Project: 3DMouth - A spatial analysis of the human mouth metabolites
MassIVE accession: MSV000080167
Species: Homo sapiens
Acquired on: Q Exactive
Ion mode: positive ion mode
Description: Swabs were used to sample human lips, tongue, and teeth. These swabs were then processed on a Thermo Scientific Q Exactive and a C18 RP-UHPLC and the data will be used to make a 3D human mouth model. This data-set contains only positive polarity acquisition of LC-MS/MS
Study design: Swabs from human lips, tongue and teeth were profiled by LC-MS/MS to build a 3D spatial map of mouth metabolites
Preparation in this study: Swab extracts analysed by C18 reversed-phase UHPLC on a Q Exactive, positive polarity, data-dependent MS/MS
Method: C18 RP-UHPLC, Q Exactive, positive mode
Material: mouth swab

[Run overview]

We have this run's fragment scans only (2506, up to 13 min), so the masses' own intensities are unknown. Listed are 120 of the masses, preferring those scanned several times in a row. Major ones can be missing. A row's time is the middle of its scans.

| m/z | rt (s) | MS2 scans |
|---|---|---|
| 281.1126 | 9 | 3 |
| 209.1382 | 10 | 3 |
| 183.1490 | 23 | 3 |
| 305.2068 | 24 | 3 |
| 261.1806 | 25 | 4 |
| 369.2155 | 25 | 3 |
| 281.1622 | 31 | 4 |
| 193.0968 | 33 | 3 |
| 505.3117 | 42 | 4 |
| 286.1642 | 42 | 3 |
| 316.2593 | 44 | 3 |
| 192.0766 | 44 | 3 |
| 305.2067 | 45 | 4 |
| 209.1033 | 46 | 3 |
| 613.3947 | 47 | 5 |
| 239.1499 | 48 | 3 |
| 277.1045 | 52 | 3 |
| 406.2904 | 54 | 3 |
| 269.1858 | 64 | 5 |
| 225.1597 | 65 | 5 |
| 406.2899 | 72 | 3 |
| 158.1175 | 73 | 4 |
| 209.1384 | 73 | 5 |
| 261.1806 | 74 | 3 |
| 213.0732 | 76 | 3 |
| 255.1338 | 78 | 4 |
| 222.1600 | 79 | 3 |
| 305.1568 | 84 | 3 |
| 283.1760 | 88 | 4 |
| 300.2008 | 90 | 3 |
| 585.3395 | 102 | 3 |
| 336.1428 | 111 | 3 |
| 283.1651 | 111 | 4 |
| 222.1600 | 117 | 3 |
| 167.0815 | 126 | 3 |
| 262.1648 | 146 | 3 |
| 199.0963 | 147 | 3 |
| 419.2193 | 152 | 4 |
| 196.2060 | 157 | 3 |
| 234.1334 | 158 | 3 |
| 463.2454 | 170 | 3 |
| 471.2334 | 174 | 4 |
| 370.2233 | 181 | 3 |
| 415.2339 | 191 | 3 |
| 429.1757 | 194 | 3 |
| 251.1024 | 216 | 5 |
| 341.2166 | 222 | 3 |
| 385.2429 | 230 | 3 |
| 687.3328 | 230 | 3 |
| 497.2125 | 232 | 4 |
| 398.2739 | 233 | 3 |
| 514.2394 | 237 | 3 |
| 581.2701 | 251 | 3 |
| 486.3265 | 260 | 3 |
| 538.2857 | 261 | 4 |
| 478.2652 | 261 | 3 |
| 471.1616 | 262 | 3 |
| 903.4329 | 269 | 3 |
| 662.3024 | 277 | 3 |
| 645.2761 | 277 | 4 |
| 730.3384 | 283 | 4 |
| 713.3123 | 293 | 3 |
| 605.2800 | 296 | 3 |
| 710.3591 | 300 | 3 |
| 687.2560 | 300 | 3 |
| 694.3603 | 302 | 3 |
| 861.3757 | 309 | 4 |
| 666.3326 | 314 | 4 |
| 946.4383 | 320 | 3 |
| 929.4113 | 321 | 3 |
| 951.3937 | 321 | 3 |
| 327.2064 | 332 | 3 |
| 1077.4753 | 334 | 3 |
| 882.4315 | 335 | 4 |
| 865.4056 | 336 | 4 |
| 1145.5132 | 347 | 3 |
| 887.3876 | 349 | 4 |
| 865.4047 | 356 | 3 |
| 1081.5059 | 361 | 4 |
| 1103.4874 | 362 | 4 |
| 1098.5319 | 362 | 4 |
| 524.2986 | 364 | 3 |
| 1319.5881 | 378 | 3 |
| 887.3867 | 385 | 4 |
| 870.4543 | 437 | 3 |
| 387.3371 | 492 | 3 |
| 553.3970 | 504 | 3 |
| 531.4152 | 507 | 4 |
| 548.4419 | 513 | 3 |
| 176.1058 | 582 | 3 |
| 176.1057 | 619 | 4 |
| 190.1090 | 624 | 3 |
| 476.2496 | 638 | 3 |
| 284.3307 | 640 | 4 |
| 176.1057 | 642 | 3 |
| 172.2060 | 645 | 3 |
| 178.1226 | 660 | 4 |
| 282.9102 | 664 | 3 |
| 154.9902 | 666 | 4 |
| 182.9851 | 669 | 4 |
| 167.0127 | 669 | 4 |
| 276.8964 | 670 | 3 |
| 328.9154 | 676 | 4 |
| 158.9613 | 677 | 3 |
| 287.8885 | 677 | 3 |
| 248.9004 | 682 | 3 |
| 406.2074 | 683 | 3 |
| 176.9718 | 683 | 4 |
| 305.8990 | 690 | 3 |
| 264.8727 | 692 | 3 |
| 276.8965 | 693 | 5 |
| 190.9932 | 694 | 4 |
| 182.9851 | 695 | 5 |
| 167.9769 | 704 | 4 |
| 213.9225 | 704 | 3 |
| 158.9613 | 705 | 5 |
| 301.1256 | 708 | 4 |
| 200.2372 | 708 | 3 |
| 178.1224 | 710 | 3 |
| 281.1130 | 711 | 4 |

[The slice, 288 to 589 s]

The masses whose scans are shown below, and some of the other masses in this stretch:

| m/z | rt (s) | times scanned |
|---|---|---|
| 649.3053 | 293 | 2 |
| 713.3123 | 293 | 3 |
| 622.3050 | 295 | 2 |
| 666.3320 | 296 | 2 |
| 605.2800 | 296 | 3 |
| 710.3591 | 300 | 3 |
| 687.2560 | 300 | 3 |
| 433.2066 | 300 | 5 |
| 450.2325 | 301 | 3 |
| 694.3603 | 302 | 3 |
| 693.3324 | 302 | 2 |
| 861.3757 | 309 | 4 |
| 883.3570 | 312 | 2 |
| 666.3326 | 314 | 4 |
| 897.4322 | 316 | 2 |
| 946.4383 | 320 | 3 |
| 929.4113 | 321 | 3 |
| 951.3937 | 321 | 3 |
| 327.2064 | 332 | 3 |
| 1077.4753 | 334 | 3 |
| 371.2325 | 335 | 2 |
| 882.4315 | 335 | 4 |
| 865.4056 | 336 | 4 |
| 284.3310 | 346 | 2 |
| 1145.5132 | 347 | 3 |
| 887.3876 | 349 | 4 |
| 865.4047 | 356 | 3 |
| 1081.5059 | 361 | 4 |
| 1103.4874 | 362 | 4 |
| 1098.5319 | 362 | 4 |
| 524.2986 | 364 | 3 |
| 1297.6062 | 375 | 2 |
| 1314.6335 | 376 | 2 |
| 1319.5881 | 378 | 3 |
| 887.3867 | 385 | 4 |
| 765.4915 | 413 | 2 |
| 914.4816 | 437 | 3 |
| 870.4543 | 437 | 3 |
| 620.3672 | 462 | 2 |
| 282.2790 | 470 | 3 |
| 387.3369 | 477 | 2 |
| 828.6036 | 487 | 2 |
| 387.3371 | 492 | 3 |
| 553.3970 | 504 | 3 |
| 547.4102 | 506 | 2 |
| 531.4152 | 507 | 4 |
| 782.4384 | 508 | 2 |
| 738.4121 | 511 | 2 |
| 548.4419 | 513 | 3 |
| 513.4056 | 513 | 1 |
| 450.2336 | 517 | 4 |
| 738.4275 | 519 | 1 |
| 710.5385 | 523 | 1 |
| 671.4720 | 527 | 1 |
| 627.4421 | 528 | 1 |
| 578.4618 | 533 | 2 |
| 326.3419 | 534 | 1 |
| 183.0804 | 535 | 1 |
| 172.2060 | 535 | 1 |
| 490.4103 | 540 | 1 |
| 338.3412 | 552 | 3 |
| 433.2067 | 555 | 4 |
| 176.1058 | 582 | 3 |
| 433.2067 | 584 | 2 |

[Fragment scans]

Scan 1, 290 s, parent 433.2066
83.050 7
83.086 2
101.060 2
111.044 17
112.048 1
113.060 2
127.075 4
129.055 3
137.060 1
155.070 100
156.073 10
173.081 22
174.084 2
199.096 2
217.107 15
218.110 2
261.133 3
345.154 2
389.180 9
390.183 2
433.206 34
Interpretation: Tentatively 1,4,7,14,17,20-hexaoxacyclohexacosane-8,13,21,26-tetrone, O=C1CCCCC(=O)OCCOCCOC(=O)CCCCC(=O)OCCOCCO1 (C20H32O10, [M+H]+). Estimated probability 0.67. Likely class: Carboxylic acids and derivatives.
Ranked candidates for C20H32O10 [M+H]+:
- 0.67 1,4,7,14,17,20-hexaoxacyclohexacosane-8,13,21,26-tetrone, O=C1CCCCC(=O)OCCOCCOC(=O)CCCCC(=O)OCCOCCO1
- 0.33 none of these
Assigned peaks:
- m/z 433.206 C20H33O10+ precursor
- m/z 389.180 C18H29O9+
- m/z 217.107 C10H17O5+
- m/z 173.081 C8H13O4+
- m/z 127.075 C7H11O2+
- m/z 111.044 C6H7O2+
- m/z 83.050 C5H7O+

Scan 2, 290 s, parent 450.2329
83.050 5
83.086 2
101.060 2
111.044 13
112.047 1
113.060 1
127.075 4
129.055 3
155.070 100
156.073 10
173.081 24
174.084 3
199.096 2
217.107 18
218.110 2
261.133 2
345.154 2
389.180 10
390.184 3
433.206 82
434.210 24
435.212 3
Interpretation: [M+NH4]+ of C20H32O10, probably 1,4,7,14,17,20-hexaoxacyclohexacosane-8,13,21,26-tetrone, O=C1CCCCC(=O)OCCOCCOC(=O)CCCCC(=O)OCCOCCO1. Estimated probability 0.74.
Ranked candidates for C20H32O10 [M+NH4]+:
- 0.74 1,4,7,14,17,20-hexaoxacyclohexacosane-8,13,21,26-tetrone, O=C1CCCCC(=O)OCCOCCOC(=O)CCCCC(=O)OCCOCCO1
- 0.26 none of these
Assigned peaks:
- m/z 433.206 C20H33O10+
- m/z 389.180 C18H29O9+
- m/z 217.107 C10H17O5+
- m/z 173.081 C8H13O4+
- m/z 111.044 C6H7O2+
- m/z 83.050 C5H7O+

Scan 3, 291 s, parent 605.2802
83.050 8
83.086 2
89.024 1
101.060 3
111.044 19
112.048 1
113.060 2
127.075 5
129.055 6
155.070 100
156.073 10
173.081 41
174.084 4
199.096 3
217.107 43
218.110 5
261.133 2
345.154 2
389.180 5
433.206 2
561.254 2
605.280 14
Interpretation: Likely formula C28H44O14 ([M+H]+, ion C28H45O14+). Estimated probability 0.71.
Assigned peaks:
- m/z 605.280 C28H45O14+ precursor
- m/z 389.180 C18H29O9+
- m/z 217.107 C10H17O5+
- m/z 173.081 C8H13O4+
- m/z 129.055 C6H9O3+
- m/z 127.075 C7H11O2+
- m/z 111.044 C6H7O2+
- m/z 83.050 C5H7O+

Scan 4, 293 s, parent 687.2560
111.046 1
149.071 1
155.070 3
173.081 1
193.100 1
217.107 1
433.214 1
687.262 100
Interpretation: Likely formula C30H48O15 ([M+K]+, ion C30H48KO15+). Another ion of the same compound would help confirm this. Estimated probability 0.71.
Assigned peaks:
- m/z 687.262 C30H48KO15+ precursor
- m/z 217.107 C10H17O5+
- m/z 173.081 C8H13O4+
- m/z 111.046 C6H7O2+

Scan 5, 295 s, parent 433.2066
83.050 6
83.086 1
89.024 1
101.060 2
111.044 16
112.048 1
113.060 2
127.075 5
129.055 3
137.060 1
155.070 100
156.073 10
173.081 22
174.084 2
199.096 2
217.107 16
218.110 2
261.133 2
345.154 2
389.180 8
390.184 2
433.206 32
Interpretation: Tentatively 1,4,7,14,17,20-hexaoxacyclohexacosane-8,13,21,26-tetrone, O=C1CCCCC(=O)OCCOCCOC(=O)CCCCC(=O)OCCOCCO1 (C20H32O10, [M+H]+). Estimated probability 0.67.
Ranked candidates for C20H32O10 [M+H]+:
- 0.67 1,4,7,14,17,20-hexaoxacyclohexacosane-8,13,21,26-tetrone, O=C1CCCCC(=O)OCCOCCOC(=O)CCCCC(=O)OCCOCCO1
- 0.33 none of these
Assigned peaks:
- m/z 433.206 C20H33O10+ precursor
- m/z 389.180 C18H29O9+
- m/z 217.107 C10H17O5+
- m/z 173.081 C8H13O4+
- m/z 127.075 C7H11O2+
- m/z 111.044 C6H7O2+
- m/z 83.050 C5H7O+

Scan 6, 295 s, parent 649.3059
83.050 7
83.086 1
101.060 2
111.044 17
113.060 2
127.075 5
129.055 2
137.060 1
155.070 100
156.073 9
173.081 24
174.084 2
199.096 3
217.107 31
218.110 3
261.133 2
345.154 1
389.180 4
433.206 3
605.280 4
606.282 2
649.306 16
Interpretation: Ion formula probably C30H49O15+. Estimated probability 0.66.
Ranked candidates for C30H48O15 [M+H]+:
- 0.22 O=C1CCCCC(=O)OCCOCCOC(=O)CCCCC(=O)OCCOCCOC(=O)CCCCC(=O)OCCOCCO1 (in silico)
- 0.78 none of these
Assigned peaks:
- m/z 649.306 C30H49O15+ precursor
- m/z 217.107 C10H17O5+
- m/z 173.081 C8H13O4+
- m/z 127.075 C7H11O2+
- m/z 111.044 C6H7O2+
- m/z 83.050 C5H7O+

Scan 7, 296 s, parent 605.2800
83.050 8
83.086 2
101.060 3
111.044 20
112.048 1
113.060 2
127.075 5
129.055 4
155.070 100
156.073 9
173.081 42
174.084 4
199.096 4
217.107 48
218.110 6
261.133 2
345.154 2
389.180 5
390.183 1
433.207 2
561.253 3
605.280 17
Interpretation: Likely formula C28H44O14 ([M+H]+, ion C28H45O14+). Estimated probability 0.71.
Assigned peaks:
- m/z 605.280 C28H45O14+ precursor
- m/z 389.180 C18H29O9+
- m/z 217.107 C10H17O5+
- m/z 173.081 C8H13O4+
- m/z 127.075 C7H11O2+
- m/z 111.044 C6H7O2+
- m/z 83.050 C5H7O+

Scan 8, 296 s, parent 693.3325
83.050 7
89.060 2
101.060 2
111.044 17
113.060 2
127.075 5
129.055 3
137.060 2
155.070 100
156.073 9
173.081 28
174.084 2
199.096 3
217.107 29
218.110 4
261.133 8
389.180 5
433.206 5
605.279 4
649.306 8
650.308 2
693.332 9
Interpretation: Likely formula C32H52O16 ([M+H]+, ion C32H53O16+). Estimated probability 0.77.
Assigned peaks:
- m/z 693.332 C32H53O16+ precursor
- m/z 649.306 C30H49O15+
- m/z 433.206 C20H33O10+
- m/z 389.180 C18H29O9+
- m/z 261.133 C12H21O6+
- m/z 217.107 C10H17O5+
- m/z 173.081 C8H13O4+
- m/z 127.075 C7H11O2+
- m/z 111.044 C6H7O2+
- m/z 83.050 C5H7O+

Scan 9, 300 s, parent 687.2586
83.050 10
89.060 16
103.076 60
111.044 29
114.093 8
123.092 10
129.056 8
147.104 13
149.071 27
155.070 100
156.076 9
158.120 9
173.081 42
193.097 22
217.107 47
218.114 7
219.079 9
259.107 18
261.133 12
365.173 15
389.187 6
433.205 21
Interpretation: Likely formula C30H48O15 ([M+K]+, ion C30H48KO15+). Another ion of the same compound would help confirm this. Estimated probability 0.71.
Assigned peaks:
- m/z 433.205 C20H33O10+
- m/z 261.133 C12H21O6+
- m/z 259.107 C14H20KO2+
- m/z 217.107 C10H17O5+
- m/z 193.097 C10H18KO+
- m/z 173.081 C8H13O4+
- m/z 147.104 C7H15O3+
- m/z 129.056 C6H9O3+
- m/z 111.044 C6H7O2+
- m/z 103.076 C5H11O2+
- m/z 89.060 C4H9O2+
- m/z 83.050 C5H7O+

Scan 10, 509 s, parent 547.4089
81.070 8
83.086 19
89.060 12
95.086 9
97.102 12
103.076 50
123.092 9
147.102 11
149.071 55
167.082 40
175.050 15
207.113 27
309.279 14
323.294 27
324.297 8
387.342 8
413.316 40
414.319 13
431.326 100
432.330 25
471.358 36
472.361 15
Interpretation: Ion formula probably C32H55N2O5+. Estimated probability 0.85.
Assigned peaks:
- m/z 471.358 C29H47N2O3+
- m/z 431.326 C26H43N2O3+
- m/z 413.316 C26H41N2O2+
- m/z 387.342 C25H43N2O+
- m/z 323.294 C21H39O2+
- m/z 309.279 C20H37O2+
- m/z 207.113 C11H15N2O2+
- m/z 175.050 C9H7N2O2+
- m/z 167.082 C8H11N2O2+
- m/z 149.071 C8H9N2O+
- m/z 147.102 C7H15O3+
- m/z 123.092 C7H11N2+
- m/z 103.076 C5H11O2+
- m/z 97.102 C7H13+
- m/z 95.086 C7H11+
- m/z 83.086 C6H11+
- m/z 81.070 C6H9+

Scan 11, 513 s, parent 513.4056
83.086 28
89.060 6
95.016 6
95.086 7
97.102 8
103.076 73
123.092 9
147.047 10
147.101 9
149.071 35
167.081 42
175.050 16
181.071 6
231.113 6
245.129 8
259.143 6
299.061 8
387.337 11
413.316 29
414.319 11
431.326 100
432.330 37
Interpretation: Ion formula probably C32H53N2O3+. Estimated probability 0.60.
Assigned peaks:
- m/z 431.326 C26H43N2O3+
- m/z 413.316 C26H41N2O2+
- m/z 387.337 C25H43N2O+
- m/z 259.143 C15H19N2O2+
- m/z 245.129 C14H17N2O2+
- m/z 231.113 C13H15N2O2+
- m/z 175.050 C9H7N2O2+
- m/z 167.081 C8H11N2O2+
- m/z 149.071 C8H9N2O+
- m/z 147.101 C7H15O3+
- m/z 123.092 C7H11N2+
- m/z 103.076 C5H11O2+
- m/z 97.102 C7H13+
- m/z 95.086 C7H11+
- m/z 83.086 C6H11+

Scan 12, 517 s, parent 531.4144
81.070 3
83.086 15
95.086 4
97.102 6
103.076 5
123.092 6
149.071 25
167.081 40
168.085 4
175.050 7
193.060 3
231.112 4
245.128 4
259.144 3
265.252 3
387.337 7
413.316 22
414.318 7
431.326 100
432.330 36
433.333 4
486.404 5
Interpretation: Likely formula C32H54N2O4 ([M+H]+, ion C32H55N2O4+). Estimated probability 0.89.
Assigned peaks:
- m/z 431.326 C26H43N2O3+
- m/z 413.316 C26H41N2O2+
- m/z 387.337 C25H43N2O+
- m/z 245.128 C14H17N2O2+
- m/z 175.050 C9H7N2O2+
- m/z 167.081 C8H11N2O2+
- m/z 149.071 C8H9N2O+
- m/z 123.092 C7H11N2+
- m/z 103.076 C5H11O2+
- m/z 97.102 C7H13+
- m/z 83.086 C6H11+

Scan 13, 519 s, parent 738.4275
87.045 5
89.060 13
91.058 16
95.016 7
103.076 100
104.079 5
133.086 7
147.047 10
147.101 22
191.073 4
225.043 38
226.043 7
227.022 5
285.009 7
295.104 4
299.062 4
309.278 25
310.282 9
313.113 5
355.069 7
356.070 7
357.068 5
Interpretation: Ion formula probably C35H64NO15+. Estimated probability 0.53.
Assigned peaks:
- m/z 313.113 C11H21O10+
- m/z 309.278 C20H37O2+
- m/z 295.104 C11H19O9+
- m/z 285.009 C7H9O12+
- m/z 147.101 C7H15O3+
- m/z 133.086 C6H13O3+
- m/z 103.076 C5H11O2+
- m/z 89.060 C4H9O2+
- m/z 87.045 C4H7O2+

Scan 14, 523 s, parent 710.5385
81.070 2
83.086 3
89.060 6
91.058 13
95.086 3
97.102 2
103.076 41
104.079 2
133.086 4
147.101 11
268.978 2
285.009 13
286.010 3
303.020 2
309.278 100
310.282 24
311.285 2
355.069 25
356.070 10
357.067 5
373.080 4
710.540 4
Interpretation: Ion formula probably C37H76NO11+. Estimated probability 0.74.
Ranked candidates for C37H72O11 [M+NH4]+:
- 0.13 CCCCCCCCC=CCCCCCCCC(=O)OCCOCCOCCOCCOCCOCCOCCOCCOCCOC (in silico)
- 0.87 none of these
Assigned peaks:
- m/z 710.540 C37H76NO11+ precursor
- m/z 309.278 C20H37O2+
- m/z 147.101 C7H15O3+
- m/z 103.076 C5H11O2+

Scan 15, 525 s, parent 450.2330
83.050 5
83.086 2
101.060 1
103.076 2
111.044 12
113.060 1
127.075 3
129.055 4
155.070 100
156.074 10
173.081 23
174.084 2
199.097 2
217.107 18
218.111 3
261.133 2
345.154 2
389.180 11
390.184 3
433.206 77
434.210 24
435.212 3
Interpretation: [M+NH4]+ of C20H32O10, probably 1,4,7,14,17,20-hexaoxacyclohexacosane-8,13,21,26-tetrone, O=C1CCCCC(=O)OCCOCCOC(=O)CCCCC(=O)OCCOCCO1. Estimated probability 0.74.
Ranked candidates for C20H32O10 [M+NH4]+:
- 0.74 1,4,7,14,17,20-hexaoxacyclohexacosane-8,13,21,26-tetrone, O=C1CCCCC(=O)OCCOCCOC(=O)CCCCC(=O)OCCOCCO1
- 0.26 none of these
Assigned peaks:
- m/z 433.206 C20H33O10+
- m/z 389.180 C18H29O9+
- m/z 217.107 C10H17O5+
- m/z 173.081 C8H13O4+
- m/z 111.044 C6H7O2+
- m/z 83.050 C5H7O+

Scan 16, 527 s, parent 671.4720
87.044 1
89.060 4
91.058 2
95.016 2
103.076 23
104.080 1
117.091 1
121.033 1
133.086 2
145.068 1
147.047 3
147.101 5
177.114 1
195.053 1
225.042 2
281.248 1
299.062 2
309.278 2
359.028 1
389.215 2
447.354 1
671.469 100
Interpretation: Ion formula probably C35H68NaO10+. Estimated probability 0.59.
Ranked candidates for C35H68O10 [M+Na]+:
- 0.15 CCCCCCCCC=CCCCCCCCC(=O)OCCOCCOCCOCCOCCOCCOCCOCCOC (in silico)
- 0.85 none of these
Assigned peaks:
- m/z 671.469 C35H68NaO10+ precursor
- m/z 225.042 C10H9O6+
- m/z 147.101 C7H15O3+
- m/z 117.091 C6H13O2+
- m/z 103.076 C5H11O2+
- m/z 87.044 C4H7O2+

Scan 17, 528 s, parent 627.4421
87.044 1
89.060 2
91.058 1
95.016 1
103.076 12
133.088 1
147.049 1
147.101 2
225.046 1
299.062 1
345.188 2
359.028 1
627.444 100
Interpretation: Ion formula probably C33H64NaO9+. Estimated probability 0.75.
Ranked candidates for C33H64O9 [M+Na]+:
- 0.15 CCCCCCCCC=CCCCCCCCC(=O)OCCOCCOCCOCCOCCOCCOCCOC (in silico)
- 0.85 none of these
Assigned peaks:
- m/z 627.444 C33H64NaO9+ precursor
- m/z 147.101 C7H15O3+
- m/z 103.076 C5H11O2+
- m/z 87.044 C4H7O2+

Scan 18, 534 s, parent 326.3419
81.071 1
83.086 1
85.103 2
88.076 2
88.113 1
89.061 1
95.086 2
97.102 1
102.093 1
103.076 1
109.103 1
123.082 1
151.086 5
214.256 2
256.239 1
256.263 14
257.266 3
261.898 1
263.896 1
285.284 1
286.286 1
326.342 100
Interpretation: [M+H]+ of C21H43NO; probably amylamine-C16:0, CCCCCCCCCCCCCCCC(=O)NCCCCC or a near isomer. Estimated probability 0.75.
Assigned peaks:
- m/z 326.342 C21H44NO+ precursor
- m/z 256.263 C16H34NO+
- m/z 214.256 C14H32N+
- m/z 109.103 C8H13+
- m/z 102.093 C5H12NO+
- m/z 97.102 C7H13+
- m/z 95.086 C7H11+
- m/z 88.113 C5H14N+
- m/z 88.076 C4H10NO+
- m/z 85.103 C6H13+
- m/z 83.086 C6H11+
- m/z 81.071 C6H9+

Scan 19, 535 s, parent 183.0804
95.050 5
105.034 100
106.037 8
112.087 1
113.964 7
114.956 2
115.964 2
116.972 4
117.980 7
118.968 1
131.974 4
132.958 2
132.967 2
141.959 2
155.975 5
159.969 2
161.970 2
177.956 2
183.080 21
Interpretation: [M+H]+ of C13H10O, probably Benzophenone, O=C(c1ccccc1)c1ccccc1. Estimated probability 0.78.
Ranked candidates for C13H10O [M+H]+:
- 0.78 Benzophenone, O=C(c1ccccc1)c1ccccc1
- 0.22 none of these
Assigned peaks:
- m/z 183.080 C13H11O+ precursor
- m/z 105.034 C7H5O+ benzoyl
- m/z 95.050 C6H7O+

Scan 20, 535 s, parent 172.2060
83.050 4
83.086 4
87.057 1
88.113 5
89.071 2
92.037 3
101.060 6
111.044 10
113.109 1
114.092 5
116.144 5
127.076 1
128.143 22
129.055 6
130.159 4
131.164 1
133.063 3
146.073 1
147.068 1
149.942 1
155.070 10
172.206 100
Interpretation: Ion formula probably C11H26N+. A better scan would help confirm this.

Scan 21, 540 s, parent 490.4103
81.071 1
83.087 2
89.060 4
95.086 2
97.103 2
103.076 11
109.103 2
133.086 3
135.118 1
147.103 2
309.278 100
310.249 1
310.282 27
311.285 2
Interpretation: Ion formula probably C27H56NO6+. Much of the strong signal is not assigned to this ion.

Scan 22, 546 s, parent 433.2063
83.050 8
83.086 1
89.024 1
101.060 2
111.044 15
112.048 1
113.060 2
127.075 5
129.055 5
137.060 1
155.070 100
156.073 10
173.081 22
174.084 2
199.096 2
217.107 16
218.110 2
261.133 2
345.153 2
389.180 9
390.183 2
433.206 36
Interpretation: Tentatively 1,4,7,14,17,20-hexaoxacyclohexacosane-8,13,21,26-tetrone, O=C1CCCCC(=O)OCCOCCOC(=O)CCCCC(=O)OCCOCCO1 (C20H32O10, [M+H]+). Estimated probability 0.67.
Ranked candidates for C20H32O10 [M+H]+:
- 0.67 1,4,7,14,17,20-hexaoxacyclohexacosane-8,13,21,26-tetrone, O=C1CCCCC(=O)OCCOCCOC(=O)CCCCC(=O)OCCOCCO1
- 0.33 none of these
Assigned peaks:
- m/z 433.206 C20H33O10+ precursor
- m/z 389.180 C18H29O9+
- m/z 217.107 C10H17O5+
- m/z 173.081 C8H13O4+
- m/z 129.055 C6H9O3+
- m/z 127.075 C7H11O2+
- m/z 111.044 C6H7O2+
- m/z 83.050 C5H7O+

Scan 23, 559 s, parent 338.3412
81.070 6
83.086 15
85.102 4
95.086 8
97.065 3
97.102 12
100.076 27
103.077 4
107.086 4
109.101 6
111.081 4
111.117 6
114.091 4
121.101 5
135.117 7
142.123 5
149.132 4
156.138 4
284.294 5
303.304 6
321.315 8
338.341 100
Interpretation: Likely formula C22H43NO ([M+H]+, ion C22H44NO+). Estimated probability 0.96. Likely class: Fatty Acyls.
Assigned peaks:
- m/z 338.341 C22H44NO+ precursor
- m/z 321.315 C22H41O+
- m/z 303.304 C22H39+
- m/z 284.294 C18H38NO+
- m/z 156.138 C9H18NO+
- m/z 149.132 C11H17+
- m/z 142.123 C8H16NO+
- m/z 135.117 C10H15+
- m/z 121.101 C9H13+
- m/z 114.091 C6H12NO+
- m/z 111.117 C8H15+
- m/z 111.081 C7H11O+
- m/z 109.101 C8H13+
- m/z 107.086 C8H11+
- m/z 100.076 C5H10NO+
- m/z 97.102 C7H13+
- m/z 97.065 C6H9O+
- m/z 95.086 C7H11+
- m/z 85.102 C6H13+
- m/z 83.086 C6H11+
- m/z 81.070 C6H9+

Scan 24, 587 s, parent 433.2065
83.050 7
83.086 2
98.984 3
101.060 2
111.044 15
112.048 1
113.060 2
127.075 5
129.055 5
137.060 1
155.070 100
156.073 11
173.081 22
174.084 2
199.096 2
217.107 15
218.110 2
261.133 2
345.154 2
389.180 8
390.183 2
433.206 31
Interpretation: Tentatively 1,4,7,14,17,20-hexaoxacyclohexacosane-8,13,21,26-tetrone, O=C1CCCCC(=O)OCCOCCOC(=O)CCCCC(=O)OCCOCCO1 (C20H32O10, [M+H]+). Estimated probability 0.67. Likely class: Carboxylic acids and derivatives.
Ranked candidates for C20H32O10 [M+H]+:
- 0.67 1,4,7,14,17,20-hexaoxacyclohexacosane-8,13,21,26-tetrone, O=C1CCCCC(=O)OCCOCCOC(=O)CCCCC(=O)OCCOCCO1
- 0.33 none of these
Assigned peaks:
- m/z 433.206 C20H33O10+ precursor
- m/z 389.180 C18H29O9+
- m/z 217.107 C10H17O5+
- m/z 173.081 C8H13O4+
- m/z 129.055 C6H9O3+
- m/z 127.075 C7H11O2+
- m/z 111.044 C6H7O2+
- m/z 83.050 C5H7O+

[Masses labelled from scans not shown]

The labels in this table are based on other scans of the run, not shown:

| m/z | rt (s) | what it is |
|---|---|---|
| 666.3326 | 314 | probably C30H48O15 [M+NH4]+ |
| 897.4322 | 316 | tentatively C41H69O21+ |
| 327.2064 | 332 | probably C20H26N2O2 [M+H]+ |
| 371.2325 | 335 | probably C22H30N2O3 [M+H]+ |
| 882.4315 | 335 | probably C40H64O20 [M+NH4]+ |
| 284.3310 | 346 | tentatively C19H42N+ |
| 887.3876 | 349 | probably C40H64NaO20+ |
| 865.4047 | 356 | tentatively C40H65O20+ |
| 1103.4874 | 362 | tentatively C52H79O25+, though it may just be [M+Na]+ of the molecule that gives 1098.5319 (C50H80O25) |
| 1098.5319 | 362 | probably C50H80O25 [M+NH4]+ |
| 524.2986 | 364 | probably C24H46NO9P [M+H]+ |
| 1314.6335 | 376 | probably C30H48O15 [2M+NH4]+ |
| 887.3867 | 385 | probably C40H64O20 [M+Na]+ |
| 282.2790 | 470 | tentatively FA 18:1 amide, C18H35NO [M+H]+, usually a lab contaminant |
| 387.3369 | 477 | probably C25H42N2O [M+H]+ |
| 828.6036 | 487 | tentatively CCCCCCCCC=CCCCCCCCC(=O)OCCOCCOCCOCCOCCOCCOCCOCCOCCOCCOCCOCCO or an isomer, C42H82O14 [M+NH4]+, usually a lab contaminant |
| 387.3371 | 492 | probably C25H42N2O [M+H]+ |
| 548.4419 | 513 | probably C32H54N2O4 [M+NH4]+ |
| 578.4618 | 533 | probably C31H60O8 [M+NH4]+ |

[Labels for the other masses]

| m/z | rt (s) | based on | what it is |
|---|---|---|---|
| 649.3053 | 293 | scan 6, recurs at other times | tentatively C30H49O15+ (perhaps background, or a peak's tail) |
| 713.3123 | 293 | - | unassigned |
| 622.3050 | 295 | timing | probably [M+NH4]+ of the molecule that gives 605.2800 (C28H44O14) |
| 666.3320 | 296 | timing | probably [M+NH4]+ of the molecule that gives 687.2560 (C30H48O15) |
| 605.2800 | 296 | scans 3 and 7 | probably C28H44O14 [M+H]+ |
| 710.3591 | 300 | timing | probably [M+NH4]+ of the molecule that gives 693.3324 (C32H52O16) |
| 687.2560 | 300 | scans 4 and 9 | probably C30H48O15 [M+K]+ |
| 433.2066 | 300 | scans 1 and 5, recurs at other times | tentatively 1,4,7,14,17,20-hexaoxacyclohexacosane-8,13,21,26-tetrone, C20H32O10 [M+H]+, usually a lab contaminant (perhaps background, or a peak's tail) |
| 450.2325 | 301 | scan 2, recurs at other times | likely 1,4,7,14,17,20-hexaoxacyclohexacosane-8,13,21,26-tetrone, C20H32O10 [M+NH4]+, usually a lab contaminant (perhaps background, or a peak's tail) |
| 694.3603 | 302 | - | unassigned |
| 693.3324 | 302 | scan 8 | probably C32H52O16 [M+H]+ |
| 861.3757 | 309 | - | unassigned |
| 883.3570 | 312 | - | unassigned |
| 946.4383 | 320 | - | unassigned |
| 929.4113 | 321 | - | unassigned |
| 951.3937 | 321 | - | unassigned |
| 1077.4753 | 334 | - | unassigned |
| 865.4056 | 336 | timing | probably [M+H]+ of the molecule that gives 882.4315 (C40H64O20) |
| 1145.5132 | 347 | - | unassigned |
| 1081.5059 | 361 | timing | probably [M+H]+ of the molecule that gives 1098.5319 (C50H80O25) |
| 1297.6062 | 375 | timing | probably [2M+H]+ of the molecule that gives 1314.6335 (C30H48O15) |
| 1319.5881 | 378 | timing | probably [2M+Na]+ of the molecule that gives 1314.6335 (C30H48O15) |
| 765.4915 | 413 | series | probably an ethoxylated polymer, in a series 44.026 Da apart in neutral mass |
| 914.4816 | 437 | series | probably an ethoxylated polymer, in a series 44.026 Da apart in neutral mass |
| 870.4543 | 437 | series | probably an ethoxylated polymer, in a series 44.026 Da apart in neutral mass |
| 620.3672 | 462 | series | probably an ethoxylated polymer, in a series 44.026 Da apart in neutral mass |
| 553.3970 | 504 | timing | probably [M+Na]+ of the molecule that gives 531.4152 (C32H54N2O4) |
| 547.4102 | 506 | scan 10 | tentatively C32H55N2O5+ |
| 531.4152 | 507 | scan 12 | probably C32H54N2O4 [M+H]+ |
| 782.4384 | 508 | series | probably an ethoxylated polymer, in a series 44.026 Da apart in neutral mass |
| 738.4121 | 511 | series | probably an ethoxylated polymer, in a series 44.026 Da apart in neutral mass |
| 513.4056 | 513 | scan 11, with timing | probably [M+H-H2O]+ of the molecule that gives 548.4419 (C32H54N2O4) |
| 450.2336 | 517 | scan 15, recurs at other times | likely 1,4,7,14,17,20-hexaoxacyclohexacosane-8,13,21,26-tetrone, C20H32O10 [M+NH4]+, usually a lab contaminant (perhaps background, or a peak's tail) |
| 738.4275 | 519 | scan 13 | tentatively C35H64NO15+ |
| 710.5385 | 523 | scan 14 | tentatively C37H76NO11+ |
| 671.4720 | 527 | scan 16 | tentatively C35H68NaO10+ |
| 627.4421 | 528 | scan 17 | tentatively C33H64NaO9+ |
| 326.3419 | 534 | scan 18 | likely amylamine-C16:0 or an isomer, C21H43NO [M+H]+, usually a lab contaminant |
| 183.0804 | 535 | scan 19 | likely Benzophenone, C13H10O [M+H]+, usually a lab contaminant |
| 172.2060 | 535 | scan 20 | tentatively C11H26N+ |
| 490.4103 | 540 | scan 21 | tentatively C27H56NO6+ (the spectrum may be mixed) |
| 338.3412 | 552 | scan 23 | probably C22H43NO [M+H]+ |
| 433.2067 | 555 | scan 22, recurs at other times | tentatively 1,4,7,14,17,20-hexaoxacyclohexacosane-8,13,21,26-tetrone, C20H32O10 [M+H]+, usually a lab contaminant (perhaps background, or a peak's tail) |
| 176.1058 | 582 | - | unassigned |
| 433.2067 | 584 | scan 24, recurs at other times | tentatively 1,4,7,14,17,20-hexaoxacyclohexacosane-8,13,21,26-tetrone, C20H32O10 [M+H]+, usually a lab contaminant (perhaps background, or a peak's tail) |

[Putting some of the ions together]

- At 296 s, 2 masses probably come from one molecule, C28H44O14: 605.2800 [M+H]+ and 622.3050 [M+NH4]+.
- At 300 s, 2 masses probably come from one molecule, C30H48O15: 687.2560 [M+K]+ and 666.3320 [M+NH4]+.
- At 302 s, 2 masses probably come from one molecule, C32H52O16: 693.3324 [M+H]+ and 710.3591 [M+NH4]+.
- At 335 s, 2 masses probably come from one molecule, C40H64O20: 882.4315 [M+NH4]+ and 865.4056 [M+H]+.
- At 362 s, 2 masses probably come from one molecule, C50H80O25: 1098.5319 [M+NH4]+ and 1081.5059 [M+H]+.
- At 376 s, 3 masses probably come from one molecule, C30H48O15: 1314.6335 [2M+NH4]+, 1297.6062 [2M+H]+ and 1319.5881 [2M+Na]+.
- At 507 s, 2 masses probably come from one molecule, C32H54N2O4: 531.4152 [M+H]+ and 553.3970 [M+Na]+.
- At 513 s, 2 masses probably come from one molecule, C32H54N2O4: 548.4419 [M+NH4]+ and 513.4056 [M+H-H2O]+.